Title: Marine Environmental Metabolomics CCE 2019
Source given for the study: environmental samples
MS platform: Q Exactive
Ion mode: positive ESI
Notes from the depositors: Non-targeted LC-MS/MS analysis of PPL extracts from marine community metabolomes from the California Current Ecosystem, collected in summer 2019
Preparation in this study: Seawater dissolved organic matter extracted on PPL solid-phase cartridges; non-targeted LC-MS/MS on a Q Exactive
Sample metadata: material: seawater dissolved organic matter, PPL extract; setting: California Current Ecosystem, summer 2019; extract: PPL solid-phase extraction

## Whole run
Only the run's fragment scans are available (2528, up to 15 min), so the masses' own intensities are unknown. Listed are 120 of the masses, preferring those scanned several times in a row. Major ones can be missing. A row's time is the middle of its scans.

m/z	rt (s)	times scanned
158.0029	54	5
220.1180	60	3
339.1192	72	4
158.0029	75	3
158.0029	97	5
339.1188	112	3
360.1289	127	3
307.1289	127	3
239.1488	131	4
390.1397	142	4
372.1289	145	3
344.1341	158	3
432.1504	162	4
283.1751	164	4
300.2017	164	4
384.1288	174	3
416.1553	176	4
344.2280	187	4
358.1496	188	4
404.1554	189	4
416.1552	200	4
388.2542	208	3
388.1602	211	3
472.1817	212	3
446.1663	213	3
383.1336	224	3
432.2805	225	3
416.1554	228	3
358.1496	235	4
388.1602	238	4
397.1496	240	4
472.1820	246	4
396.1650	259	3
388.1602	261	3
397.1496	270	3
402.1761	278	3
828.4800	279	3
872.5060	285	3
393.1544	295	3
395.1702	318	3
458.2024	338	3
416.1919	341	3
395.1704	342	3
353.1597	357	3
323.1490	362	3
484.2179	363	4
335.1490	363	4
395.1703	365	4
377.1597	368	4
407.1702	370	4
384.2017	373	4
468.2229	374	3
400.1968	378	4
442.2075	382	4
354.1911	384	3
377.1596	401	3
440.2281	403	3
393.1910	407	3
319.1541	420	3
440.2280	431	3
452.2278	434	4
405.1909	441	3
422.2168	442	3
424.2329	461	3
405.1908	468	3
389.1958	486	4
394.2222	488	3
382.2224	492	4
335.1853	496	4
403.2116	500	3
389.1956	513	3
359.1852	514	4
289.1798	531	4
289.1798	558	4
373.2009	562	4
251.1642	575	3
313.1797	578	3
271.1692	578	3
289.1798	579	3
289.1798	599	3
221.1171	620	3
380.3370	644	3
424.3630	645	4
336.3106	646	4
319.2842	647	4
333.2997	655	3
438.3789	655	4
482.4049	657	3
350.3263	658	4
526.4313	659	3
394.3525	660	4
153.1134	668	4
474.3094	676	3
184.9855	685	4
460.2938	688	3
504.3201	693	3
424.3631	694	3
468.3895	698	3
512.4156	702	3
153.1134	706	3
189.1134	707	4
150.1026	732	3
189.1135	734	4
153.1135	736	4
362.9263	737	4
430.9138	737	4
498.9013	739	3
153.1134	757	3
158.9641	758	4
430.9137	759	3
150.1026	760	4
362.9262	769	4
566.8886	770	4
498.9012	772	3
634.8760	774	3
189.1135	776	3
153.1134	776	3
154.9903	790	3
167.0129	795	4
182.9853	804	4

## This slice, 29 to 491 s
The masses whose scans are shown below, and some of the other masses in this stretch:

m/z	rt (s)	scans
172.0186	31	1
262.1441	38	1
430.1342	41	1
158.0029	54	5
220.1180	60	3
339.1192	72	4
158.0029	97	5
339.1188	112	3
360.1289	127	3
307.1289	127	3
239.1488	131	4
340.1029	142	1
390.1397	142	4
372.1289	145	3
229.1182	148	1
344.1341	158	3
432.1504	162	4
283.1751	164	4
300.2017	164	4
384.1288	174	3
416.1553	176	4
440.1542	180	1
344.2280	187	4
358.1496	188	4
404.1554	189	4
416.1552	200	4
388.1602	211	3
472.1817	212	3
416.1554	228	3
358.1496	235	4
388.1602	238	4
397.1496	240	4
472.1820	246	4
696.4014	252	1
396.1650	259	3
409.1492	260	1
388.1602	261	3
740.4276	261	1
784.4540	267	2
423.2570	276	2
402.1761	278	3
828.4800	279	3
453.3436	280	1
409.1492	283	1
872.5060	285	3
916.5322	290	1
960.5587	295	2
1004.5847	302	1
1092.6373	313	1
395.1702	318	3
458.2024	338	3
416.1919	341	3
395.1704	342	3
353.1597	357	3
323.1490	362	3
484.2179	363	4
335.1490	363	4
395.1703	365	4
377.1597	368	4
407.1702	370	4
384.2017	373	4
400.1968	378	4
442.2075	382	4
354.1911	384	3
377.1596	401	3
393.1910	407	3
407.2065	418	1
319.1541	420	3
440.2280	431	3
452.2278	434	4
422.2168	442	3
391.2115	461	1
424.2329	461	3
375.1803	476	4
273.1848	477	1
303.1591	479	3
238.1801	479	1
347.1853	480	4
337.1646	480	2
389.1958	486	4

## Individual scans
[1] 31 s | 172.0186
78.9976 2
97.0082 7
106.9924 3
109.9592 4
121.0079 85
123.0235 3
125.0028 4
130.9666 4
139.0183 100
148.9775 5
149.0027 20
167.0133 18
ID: Reads as calcium adduct ion (CaC7H6N3+).

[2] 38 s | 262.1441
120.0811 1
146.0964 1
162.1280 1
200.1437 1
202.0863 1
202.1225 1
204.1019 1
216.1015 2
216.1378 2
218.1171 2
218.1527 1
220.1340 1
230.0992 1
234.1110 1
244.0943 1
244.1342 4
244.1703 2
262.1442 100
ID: Composition C15H20NO3+; not identified further.
Annotated peaks:
- 262.1442 C15H20NO3+ precursor
- 244.1342 C15H18NO2+ (loss of H2O)
- 220.1340 C13H18NO2+ (loss of C2H2O)
- 204.1019 C12H14NO2+ (loss of C3H6O)
- 202.1225 C13H16NO+ (loss of C2H4O2)
- 202.0863 C12H12NO2+ (loss of C3H8O)
- 200.1437 C14H18N+ (loss of CH2O3)
- 162.1280 C11H16N+
- 146.0964 C10H12N+
- 120.0811 C8H10N+

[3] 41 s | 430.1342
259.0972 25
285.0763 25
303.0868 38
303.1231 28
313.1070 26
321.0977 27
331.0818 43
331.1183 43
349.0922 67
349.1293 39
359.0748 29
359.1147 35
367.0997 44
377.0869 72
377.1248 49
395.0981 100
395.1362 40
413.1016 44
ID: Likely formula C18H20O11 ([M+NH4]+, ion C18H24NO11+).
Annotated peaks:
- 395.0981 C18H19O10+ (loss of H2O + NH3)
- 377.0869 C18H17O9+ (loss of 2 H2O + NH3)
- 349.0922 C17H17O8+
- 331.0818 C17H15O7+
- 321.0977 C16H17O7+
- 303.1231 C17H19O5+
- 303.0868 C16H15O6+
- 285.0763 C16H13O5+
- 259.0972 C15H15O4+

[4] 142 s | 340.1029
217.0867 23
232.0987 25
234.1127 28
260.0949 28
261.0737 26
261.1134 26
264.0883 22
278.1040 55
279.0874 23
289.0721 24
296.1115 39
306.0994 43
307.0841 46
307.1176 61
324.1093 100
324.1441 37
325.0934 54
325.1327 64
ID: Ion formula probably C15H18NO8+.

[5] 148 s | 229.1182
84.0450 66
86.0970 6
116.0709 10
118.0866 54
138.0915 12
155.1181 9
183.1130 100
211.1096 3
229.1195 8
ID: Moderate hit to Pyroglutamylvaline, O=C(O)C(NC(=O)C1CCC(=O)N1)C(C)C; C10H16N2O4 as [M+H]+. The formula is firmer than the structure. (Organic acids and derivatives / Carboxylic acids and derivatives).
Annotated peaks:
- 229.1195 C10H17N2O4+ precursor
- 183.1130 C9H15N2O2+ (loss of CH2O2)
- 155.1181 C8H15N2O+ (loss of C2H2O3)
- 138.0915 C8H12NO+ (loss of C2H5NO3)
- 118.0866 C5H12NO2+
- 116.0709 C5H10NO2+
- 86.0970 C5H12N+
- 84.0450 C4H6NO+

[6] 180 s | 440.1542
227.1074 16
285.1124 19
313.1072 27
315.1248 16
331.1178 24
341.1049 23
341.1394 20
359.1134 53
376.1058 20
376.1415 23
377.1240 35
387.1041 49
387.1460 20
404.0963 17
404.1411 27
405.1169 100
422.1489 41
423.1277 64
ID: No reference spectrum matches. Formula: undetermined.

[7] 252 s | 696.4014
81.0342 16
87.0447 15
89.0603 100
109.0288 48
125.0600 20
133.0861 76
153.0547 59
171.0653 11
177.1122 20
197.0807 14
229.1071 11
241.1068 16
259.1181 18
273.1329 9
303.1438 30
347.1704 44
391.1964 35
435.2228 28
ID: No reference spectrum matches. Formula: undetermined. By mass alone: 133.0861 C6H13O3+, 125.0600 C7H9O2+, 109.0288 C6H5O2+, 89.0603 C4H9O2+, 87.0447 C4H7O2+, 81.0342 C5H5O+. Commonly read as 133.0861 (polyethylene glycol unit), 89.0603 (polyethylene glycol unit), though other structures fit.

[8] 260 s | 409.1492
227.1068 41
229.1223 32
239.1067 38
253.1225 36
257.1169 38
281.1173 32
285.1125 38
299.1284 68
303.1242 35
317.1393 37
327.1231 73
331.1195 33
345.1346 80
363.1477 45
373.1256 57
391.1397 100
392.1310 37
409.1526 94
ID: Composition C20H25O9+; not identified further.
Annotated peaks:
- 409.1526 C20H25O9+ precursor
- 391.1397 C20H23O8+ (loss of H2O)
- 345.1346 C19H21O6+ (loss of CH2O2 + H2O)
- 331.1195 C18H19O6+ (loss of C2H6O3)
- 327.1231 C19H19O5+
- 317.1393 C18H21O5+ (loss of C2H4O4)
- 303.1242 C17H19O5+
- 299.1284 C18H19O4+
- 285.1125 C17H17O4+
- 281.1173 C18H17O3+
- 253.1225 C17H17O2+
- 239.1067 C16H15O2+
- 229.1223 C15H17O2+
- 227.1068 C15H15O2+

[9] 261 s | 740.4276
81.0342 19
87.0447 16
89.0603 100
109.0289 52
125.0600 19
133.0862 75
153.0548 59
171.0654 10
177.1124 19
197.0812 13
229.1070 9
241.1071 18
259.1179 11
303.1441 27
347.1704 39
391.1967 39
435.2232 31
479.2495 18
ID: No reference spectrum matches. Formula: undetermined. By mass alone: 153.0548 C8H9O3+, 133.0862 C6H13O3+, 125.0600 C7H9O2+, 109.0289 C6H5O2+, 89.0603 C4H9O2+, 87.0447 C4H7O2+, 81.0342 C5H5O+. Commonly read as 133.0862 (polyethylene glycol unit), 89.0603 (polyethylene glycol unit), though other structures fit.

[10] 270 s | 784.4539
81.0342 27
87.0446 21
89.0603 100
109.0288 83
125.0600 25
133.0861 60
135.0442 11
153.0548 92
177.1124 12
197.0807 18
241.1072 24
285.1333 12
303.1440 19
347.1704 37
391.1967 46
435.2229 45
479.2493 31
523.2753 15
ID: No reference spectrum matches. Formula: undetermined. By mass alone: 153.0548 C8H9O3+, 133.0861 C6H13O3+, 125.0600 C7H9O2+, 109.0288 C6H5O2+, 89.0603 C4H9O2+, 87.0446 C4H7O2+, 81.0342 C5H5O+. Commonly read as 133.0861 (polyethylene glycol unit), 89.0603 (polyethylene glycol unit), though other structures fit.

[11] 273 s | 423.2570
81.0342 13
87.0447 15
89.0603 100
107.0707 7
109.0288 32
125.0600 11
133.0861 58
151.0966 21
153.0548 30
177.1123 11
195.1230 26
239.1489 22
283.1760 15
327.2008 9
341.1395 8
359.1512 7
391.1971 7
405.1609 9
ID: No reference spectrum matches. Formula: undetermined. By mass alone: 153.0548 C8H9O3+, 133.0861 C6H13O3+, 125.0600 C7H9O2+, 109.0288 C6H5O2+, 107.0707 C4H11O3+, 89.0603 C4H9O2+, 87.0447 C4H7O2+, 81.0342 C5H5O+. Commonly read as 133.0861 (polyethylene glycol unit), 89.0603 (polyethylene glycol unit), though other structures fit.

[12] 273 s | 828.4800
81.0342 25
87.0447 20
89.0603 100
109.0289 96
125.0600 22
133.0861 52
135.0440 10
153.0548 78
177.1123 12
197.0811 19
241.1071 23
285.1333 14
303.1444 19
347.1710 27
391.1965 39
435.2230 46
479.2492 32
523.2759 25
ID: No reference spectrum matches. Formula: undetermined. By mass alone: 153.0548 C8H9O3+, 133.0861 C6H13O3+, 125.0600 C7H9O2+, 109.0289 C6H5O2+, 89.0603 C4H9O2+, 87.0447 C4H7O2+, 81.0342 C5H5O+. Commonly read as 133.0861 (polyethylene glycol unit), 89.0603 (polyethylene glycol unit), though other structures fit.

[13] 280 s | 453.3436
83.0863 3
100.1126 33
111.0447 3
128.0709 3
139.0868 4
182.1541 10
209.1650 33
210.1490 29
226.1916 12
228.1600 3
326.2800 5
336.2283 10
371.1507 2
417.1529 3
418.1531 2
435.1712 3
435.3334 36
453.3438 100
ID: Composition C24H45N4O4+; not identified further. Class: Lactams.
Annotated peaks:
- 453.3438 C24H45N4O4+ precursor
- 435.3334 C24H43N4O3+ (loss of H2O)
- 336.2283 C18H30N3O3+
- 228.1600 C12H22NO3+
- 226.1916 C12H24N3O+
- 210.1490 C12H20NO2+
- 209.1650 C12H21N2O+
- 182.1541 C11H20NO+
- 139.0868 C7H11N2O+
- 128.0709 C6H10NO2+
- 111.0447 C6H7O2+
- 100.1126 C6H14N+
- 83.0863 C6H11+

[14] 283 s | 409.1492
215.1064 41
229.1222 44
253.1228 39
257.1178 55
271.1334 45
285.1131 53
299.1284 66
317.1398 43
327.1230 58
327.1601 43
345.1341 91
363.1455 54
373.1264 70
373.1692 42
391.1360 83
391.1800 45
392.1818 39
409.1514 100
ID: Composition C20H25O9+; not identified further.
Annotated peaks:
- 409.1514 C20H25O9+ precursor
- 363.1455 C19H23O7+ (loss of CH2O2)
- 345.1341 C19H21O6+ (loss of CH2O2 + H2O)
- 327.1230 C19H19O5+
- 317.1398 C18H21O5+ (loss of C2H4O4)
- 299.1284 C18H19O4+
- 285.1131 C17H17O4+
- 271.1334 C17H19O3+
- 257.1178 C16H17O3+
- 253.1228 C17H17O2+

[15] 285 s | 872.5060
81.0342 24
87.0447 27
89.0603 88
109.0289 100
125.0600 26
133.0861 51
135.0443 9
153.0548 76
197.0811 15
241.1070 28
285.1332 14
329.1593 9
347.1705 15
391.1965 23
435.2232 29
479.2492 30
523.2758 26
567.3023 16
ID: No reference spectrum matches. Formula: undetermined. By mass alone: 153.0548 C8H9O3+, 133.0861 C6H13O3+, 125.0600 C7H9O2+, 109.0289 C6H5O2+, 89.0603 C4H9O2+, 87.0447 C4H7O2+, 81.0342 C5H5O+. Commonly read as 133.0861 (polyethylene glycol unit), 89.0603 (polyethylene glycol unit), though other structures fit.

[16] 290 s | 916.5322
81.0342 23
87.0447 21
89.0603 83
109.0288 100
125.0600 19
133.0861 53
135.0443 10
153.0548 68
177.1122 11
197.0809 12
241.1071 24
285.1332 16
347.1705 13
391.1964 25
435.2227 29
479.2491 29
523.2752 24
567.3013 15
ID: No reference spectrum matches. Formula: undetermined. By mass alone: 153.0548 C8H9O3+, 133.0861 C6H13O3+, 125.0600 C7H9O2+, 109.0288 C6H5O2+, 89.0603 C4H9O2+, 87.0447 C4H7O2+, 81.0342 C5H5O+. Commonly read as 133.0861 (polyethylene glycol unit), 89.0603 (polyethylene glycol unit), though other structures fit.

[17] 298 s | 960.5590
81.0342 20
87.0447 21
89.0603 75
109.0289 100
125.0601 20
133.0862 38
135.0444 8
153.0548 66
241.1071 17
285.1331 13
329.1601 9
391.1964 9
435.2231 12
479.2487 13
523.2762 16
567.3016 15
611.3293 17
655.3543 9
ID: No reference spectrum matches. Formula: undetermined. By mass alone: 153.0548 C8H9O3+, 133.0862 C6H13O3+, 125.0601 C7H9O2+, 109.0289 C6H5O2+, 89.0603 C4H9O2+, 87.0447 C4H7O2+, 81.0342 C5H5O+. Commonly read as 133.0862 (polyethylene glycol unit), 89.0603 (polyethylene glycol unit), though other structures fit.

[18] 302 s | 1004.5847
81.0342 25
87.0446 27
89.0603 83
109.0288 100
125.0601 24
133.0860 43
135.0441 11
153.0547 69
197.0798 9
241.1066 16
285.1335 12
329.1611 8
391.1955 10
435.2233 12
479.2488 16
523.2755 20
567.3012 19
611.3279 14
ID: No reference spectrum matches. Formula: undetermined. By mass alone: 133.0860 C6H13O3+, 125.0601 C7H9O2+, 109.0288 C6H5O2+, 89.0603 C4H9O2+, 87.0446 C4H7O2+, 81.0342 C5H5O+. Commonly read as 133.0860 (polyethylene glycol unit), 89.0603 (polyethylene glycol unit), though other structures fit.

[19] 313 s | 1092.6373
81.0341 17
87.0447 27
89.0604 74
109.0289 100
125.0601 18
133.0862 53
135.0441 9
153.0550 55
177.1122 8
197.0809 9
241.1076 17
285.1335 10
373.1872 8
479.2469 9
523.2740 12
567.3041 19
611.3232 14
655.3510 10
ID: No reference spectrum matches. Formula: undetermined. By mass alone: 153.0550 C8H9O3+, 133.0862 C6H13O3+, 125.0601 C7H9O2+, 109.0289 C6H5O2+, 89.0604 C4H9O2+, 87.0447 C4H7O2+, 81.0341 C5H5O+. Commonly read as 133.0862 (polyethylene glycol unit), 89.0604 (polyethylene glycol unit), though other structures fit.

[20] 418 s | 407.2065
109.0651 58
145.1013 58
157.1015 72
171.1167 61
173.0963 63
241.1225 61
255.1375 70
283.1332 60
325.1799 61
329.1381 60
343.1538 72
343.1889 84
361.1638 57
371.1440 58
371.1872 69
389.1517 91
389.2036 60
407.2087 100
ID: Likely formula C22H30O7 ([M+H]+, ion C22H31O7+).
Annotated peaks:
- 407.2087 C22H31O7+ precursor
- 371.1872 C22H27O5+ (loss of 2 H2O)
- 325.1799 C21H25O3+
- 241.1225 C16H17O2+
- 171.1167 C13H15+
- 109.0651 C7H9O+

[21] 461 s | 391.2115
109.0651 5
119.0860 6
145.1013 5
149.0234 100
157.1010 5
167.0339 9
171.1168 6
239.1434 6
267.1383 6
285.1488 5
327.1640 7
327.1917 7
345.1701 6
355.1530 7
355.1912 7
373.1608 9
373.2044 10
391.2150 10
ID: Likely formula C22H30O6 ([M+H]+, ion C22H31O6+).
Annotated peaks:
- 391.2150 C22H31O6+ precursor
- 355.1912 C22H27O4+ (loss of 2 H2O)
- 345.1701 C20H25O5+ (loss of C2H6O)
- 285.1488 C18H21O3+
- 239.1434 C17H19O+
- 171.1168 C13H15+
- 167.0339 C8H7O4+
- 149.0234 C8H5O3+
- 119.0860 C9H11+
- 109.0651 C7H9O+

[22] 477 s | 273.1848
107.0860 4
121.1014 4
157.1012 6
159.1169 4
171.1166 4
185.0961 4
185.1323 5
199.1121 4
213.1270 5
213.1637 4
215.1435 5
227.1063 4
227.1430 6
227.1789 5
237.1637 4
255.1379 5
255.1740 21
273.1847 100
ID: Composition C18H25O2+; not identified further.
Annotated peaks:
- 273.1847 C18H25O2+ precursor
- 227.1430 C16H19O+ (loss of C2H6O)
- 215.1435 C15H19O+ (loss of C3H6O)
- 213.1637 C16H21+ (loss of C2H4O2)
- 199.1121 C14H15O+ (loss of C4H10O)
- 185.1323 C14H17+ (loss of C4H8O2)
- 185.0961 C13H13O+ (loss of C5H12O)
- 171.1166 C13H15+
- 159.1169 C12H15+
- 121.1014 C9H13+
- 107.0860 C8H11+

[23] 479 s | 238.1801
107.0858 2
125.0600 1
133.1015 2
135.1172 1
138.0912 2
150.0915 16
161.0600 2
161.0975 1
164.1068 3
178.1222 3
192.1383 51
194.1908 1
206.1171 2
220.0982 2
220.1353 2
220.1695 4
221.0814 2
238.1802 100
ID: Composition C14H24NO2+; not identified further.
Annotated peaks:
- 238.1802 C14H24NO2+ precursor
- 220.1695 C14H22NO+ (loss of H2O)
- 192.1383 C12H18NO+ (loss of C2H6O)
- 164.1068 C10H14NO+ (loss of C4H10O)
- 150.0915 C9H12NO+ (loss of C5H12O)

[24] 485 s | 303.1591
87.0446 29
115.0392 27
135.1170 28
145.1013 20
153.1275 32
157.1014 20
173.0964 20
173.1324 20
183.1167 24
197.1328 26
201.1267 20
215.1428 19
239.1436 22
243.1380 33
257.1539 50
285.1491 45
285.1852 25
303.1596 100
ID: Composition C18H23O4+; not identified further.
Annotated peaks:
- 303.1596 C18H23O4+ precursor
- 285.1491 C18H21O3+ (loss of H2O)
- 257.1539 C17H21O2+ (loss of CH2O2)
- 243.1380 C16H19O2+ (loss of C2H4O2)
- 239.1436 C17H19O+ (loss of CH2O2 + H2O)
- 197.1328 C15H17+
- 183.1167 C14H15+
- 173.1324 C13H17+
- 153.1275 C10H17O+
- 135.1170 C10H15+
- 115.0392 C5H7O3+
- 87.0446 C4H7O2+

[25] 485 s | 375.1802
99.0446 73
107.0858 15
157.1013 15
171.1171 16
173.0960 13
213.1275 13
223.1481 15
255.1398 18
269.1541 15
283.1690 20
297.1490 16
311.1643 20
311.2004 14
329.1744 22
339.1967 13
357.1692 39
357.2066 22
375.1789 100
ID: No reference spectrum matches. Formula: undetermined. Mass differences fit CH2O2 + H2O to 311.1643, C6H10O5 to 213.1275. By mass alone: 171.1171 C13H15+, 107.0858 C8H11+, 99.0446 C5H7O2+.

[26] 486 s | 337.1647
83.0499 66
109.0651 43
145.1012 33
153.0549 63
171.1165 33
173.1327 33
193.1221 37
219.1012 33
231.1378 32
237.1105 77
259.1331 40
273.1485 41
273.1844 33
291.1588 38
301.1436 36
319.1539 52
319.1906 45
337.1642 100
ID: Likely formula C18H24O6 ([M+H]+, ion C18H25O6+).
Annotated peaks:
- 337.1642 C18H25O6+ precursor
- 301.1436 C18H21O4+ (loss of 2 H2O)
- 259.1331 C16H19O3+ (loss of C2H6O3)
- 193.1221 C12H17O2+
- 173.1327 C13H17+
- 171.1165 C13H15+
- 153.0549 C8H9O3+
- 109.0651 C7H9O+
- 83.0499 C5H7O+

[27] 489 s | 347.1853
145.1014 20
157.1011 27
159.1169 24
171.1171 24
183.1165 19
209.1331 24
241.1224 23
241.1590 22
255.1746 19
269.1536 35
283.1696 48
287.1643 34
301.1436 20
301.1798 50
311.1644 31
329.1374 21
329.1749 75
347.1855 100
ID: Composition C20H27O5+; not identified further.
Annotated peaks:
- 347.1855 C20H27O5+ precursor
- 329.1749 C20H25O4+ (loss of H2O)
- 311.1644 C20H23O3+ (loss of 2 H2O)
- 301.1436 C18H21O4+ (loss of C2H6O)
- 287.1643 C18H23O3+ (loss of C2H4O2)
- 283.1696 C19H23O2+ (loss of CH2O2 + H2O)
- 255.1746 C18H23O+ (loss of C2H4O4)
- 241.1590 C17H21O+
- 241.1224 C16H17O2+
- 209.1331 C16H17+
- 171.1171 C13H15+
- 159.1169 C12H15+

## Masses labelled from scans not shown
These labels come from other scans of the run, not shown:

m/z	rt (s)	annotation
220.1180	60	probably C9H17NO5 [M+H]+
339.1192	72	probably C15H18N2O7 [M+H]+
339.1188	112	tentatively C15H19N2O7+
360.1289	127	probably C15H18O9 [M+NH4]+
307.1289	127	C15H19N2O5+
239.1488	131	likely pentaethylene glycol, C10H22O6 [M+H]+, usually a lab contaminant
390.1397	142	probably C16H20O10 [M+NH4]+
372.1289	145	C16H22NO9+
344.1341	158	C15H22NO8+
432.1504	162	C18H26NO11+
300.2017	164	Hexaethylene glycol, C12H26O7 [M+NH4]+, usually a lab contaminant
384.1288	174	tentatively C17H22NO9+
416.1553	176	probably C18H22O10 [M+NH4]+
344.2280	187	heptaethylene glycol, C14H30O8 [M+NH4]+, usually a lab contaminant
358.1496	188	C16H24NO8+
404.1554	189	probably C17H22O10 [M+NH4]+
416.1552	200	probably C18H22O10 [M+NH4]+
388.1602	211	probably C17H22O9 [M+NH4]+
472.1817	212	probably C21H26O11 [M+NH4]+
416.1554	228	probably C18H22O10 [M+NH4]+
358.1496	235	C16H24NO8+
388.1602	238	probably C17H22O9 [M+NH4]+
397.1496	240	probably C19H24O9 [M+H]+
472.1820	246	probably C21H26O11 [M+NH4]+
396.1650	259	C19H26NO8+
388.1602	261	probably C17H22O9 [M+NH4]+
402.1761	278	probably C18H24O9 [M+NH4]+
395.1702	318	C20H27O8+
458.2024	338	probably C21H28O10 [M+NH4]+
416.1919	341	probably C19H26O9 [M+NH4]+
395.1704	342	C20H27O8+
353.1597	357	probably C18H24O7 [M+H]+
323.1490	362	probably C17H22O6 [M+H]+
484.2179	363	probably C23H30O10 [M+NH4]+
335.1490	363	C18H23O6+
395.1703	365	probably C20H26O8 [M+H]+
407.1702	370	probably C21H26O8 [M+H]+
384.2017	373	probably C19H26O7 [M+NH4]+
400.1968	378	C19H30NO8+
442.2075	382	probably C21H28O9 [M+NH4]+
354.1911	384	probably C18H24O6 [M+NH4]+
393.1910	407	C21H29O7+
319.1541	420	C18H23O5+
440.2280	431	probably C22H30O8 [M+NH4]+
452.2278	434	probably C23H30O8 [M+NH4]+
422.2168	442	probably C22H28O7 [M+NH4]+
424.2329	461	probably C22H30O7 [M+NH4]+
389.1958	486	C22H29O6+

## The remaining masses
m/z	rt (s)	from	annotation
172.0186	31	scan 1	probably a calcium adduct ion
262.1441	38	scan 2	C15H20NO3+
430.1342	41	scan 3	probably C18H20O11 [M+NH4]+
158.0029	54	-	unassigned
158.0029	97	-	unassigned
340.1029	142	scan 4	tentatively C15H18NO8+
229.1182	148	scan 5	tentatively Pyroglutamylvaline or an isomer, C10H16N2O4 [M+H]+
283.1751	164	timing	probably [M+H]+ of the molecule that gives 300.2017 (Hexaethylene glycol), usually a lab contaminant
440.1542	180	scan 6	unassigned
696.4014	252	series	probably a PEG-type polymer or detergent, in a series with steps of C2H4O
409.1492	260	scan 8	C20H25O9+
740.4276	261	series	probably a PEG-type polymer or detergent, in a series with steps of C2H4O
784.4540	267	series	probably a PEG-type polymer or detergent, in a series with steps of C2H4O
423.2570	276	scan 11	unassigned
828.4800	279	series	probably a PEG-type polymer or detergent, in a series with steps of C2H4O
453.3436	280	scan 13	C24H45N4O4+
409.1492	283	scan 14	C20H25O9+
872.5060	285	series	probably a PEG-type polymer or detergent, in a series with steps of C2H4O
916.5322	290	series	probably a PEG-type polymer or detergent, in a series with steps of C2H4O
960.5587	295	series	probably a PEG-type polymer or detergent, in a series with steps of C2H4O
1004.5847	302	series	probably a PEG-type polymer or detergent, in a series with steps of C2H4O
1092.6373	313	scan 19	unassigned
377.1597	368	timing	probably [M+H-H2O]+ of the molecule that gives 395.1703 (C20H26O8)
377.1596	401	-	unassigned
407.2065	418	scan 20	probably C22H30O7 [M+H]+
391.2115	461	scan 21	probably C22H30O6 [M+H]+
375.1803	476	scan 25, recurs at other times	unassigned (perhaps background, or a peak's tail)
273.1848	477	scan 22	C18H25O2+
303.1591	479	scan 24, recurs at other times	C18H23O4+ (perhaps background, or a peak's tail)
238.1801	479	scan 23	C14H24NO2+
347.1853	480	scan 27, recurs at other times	C20H27O5+ (perhaps background, or a peak's tail)
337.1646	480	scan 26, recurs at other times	probably C18H24O6 [M+H]+ (perhaps background, or a peak's tail)

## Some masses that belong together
- At 164 s, 2 masses probably come from one molecule, Hexaethylene glycol (C12H26O7), usually a lab contaminant: 300.2017 [M+NH4]+ and 283.1751 [M+H]+.
- At 365 s, 2 masses probably come from one molecule, C20H26O8: 395.1703 [M+H]+ and 377.1597 [M+H-H2O]+.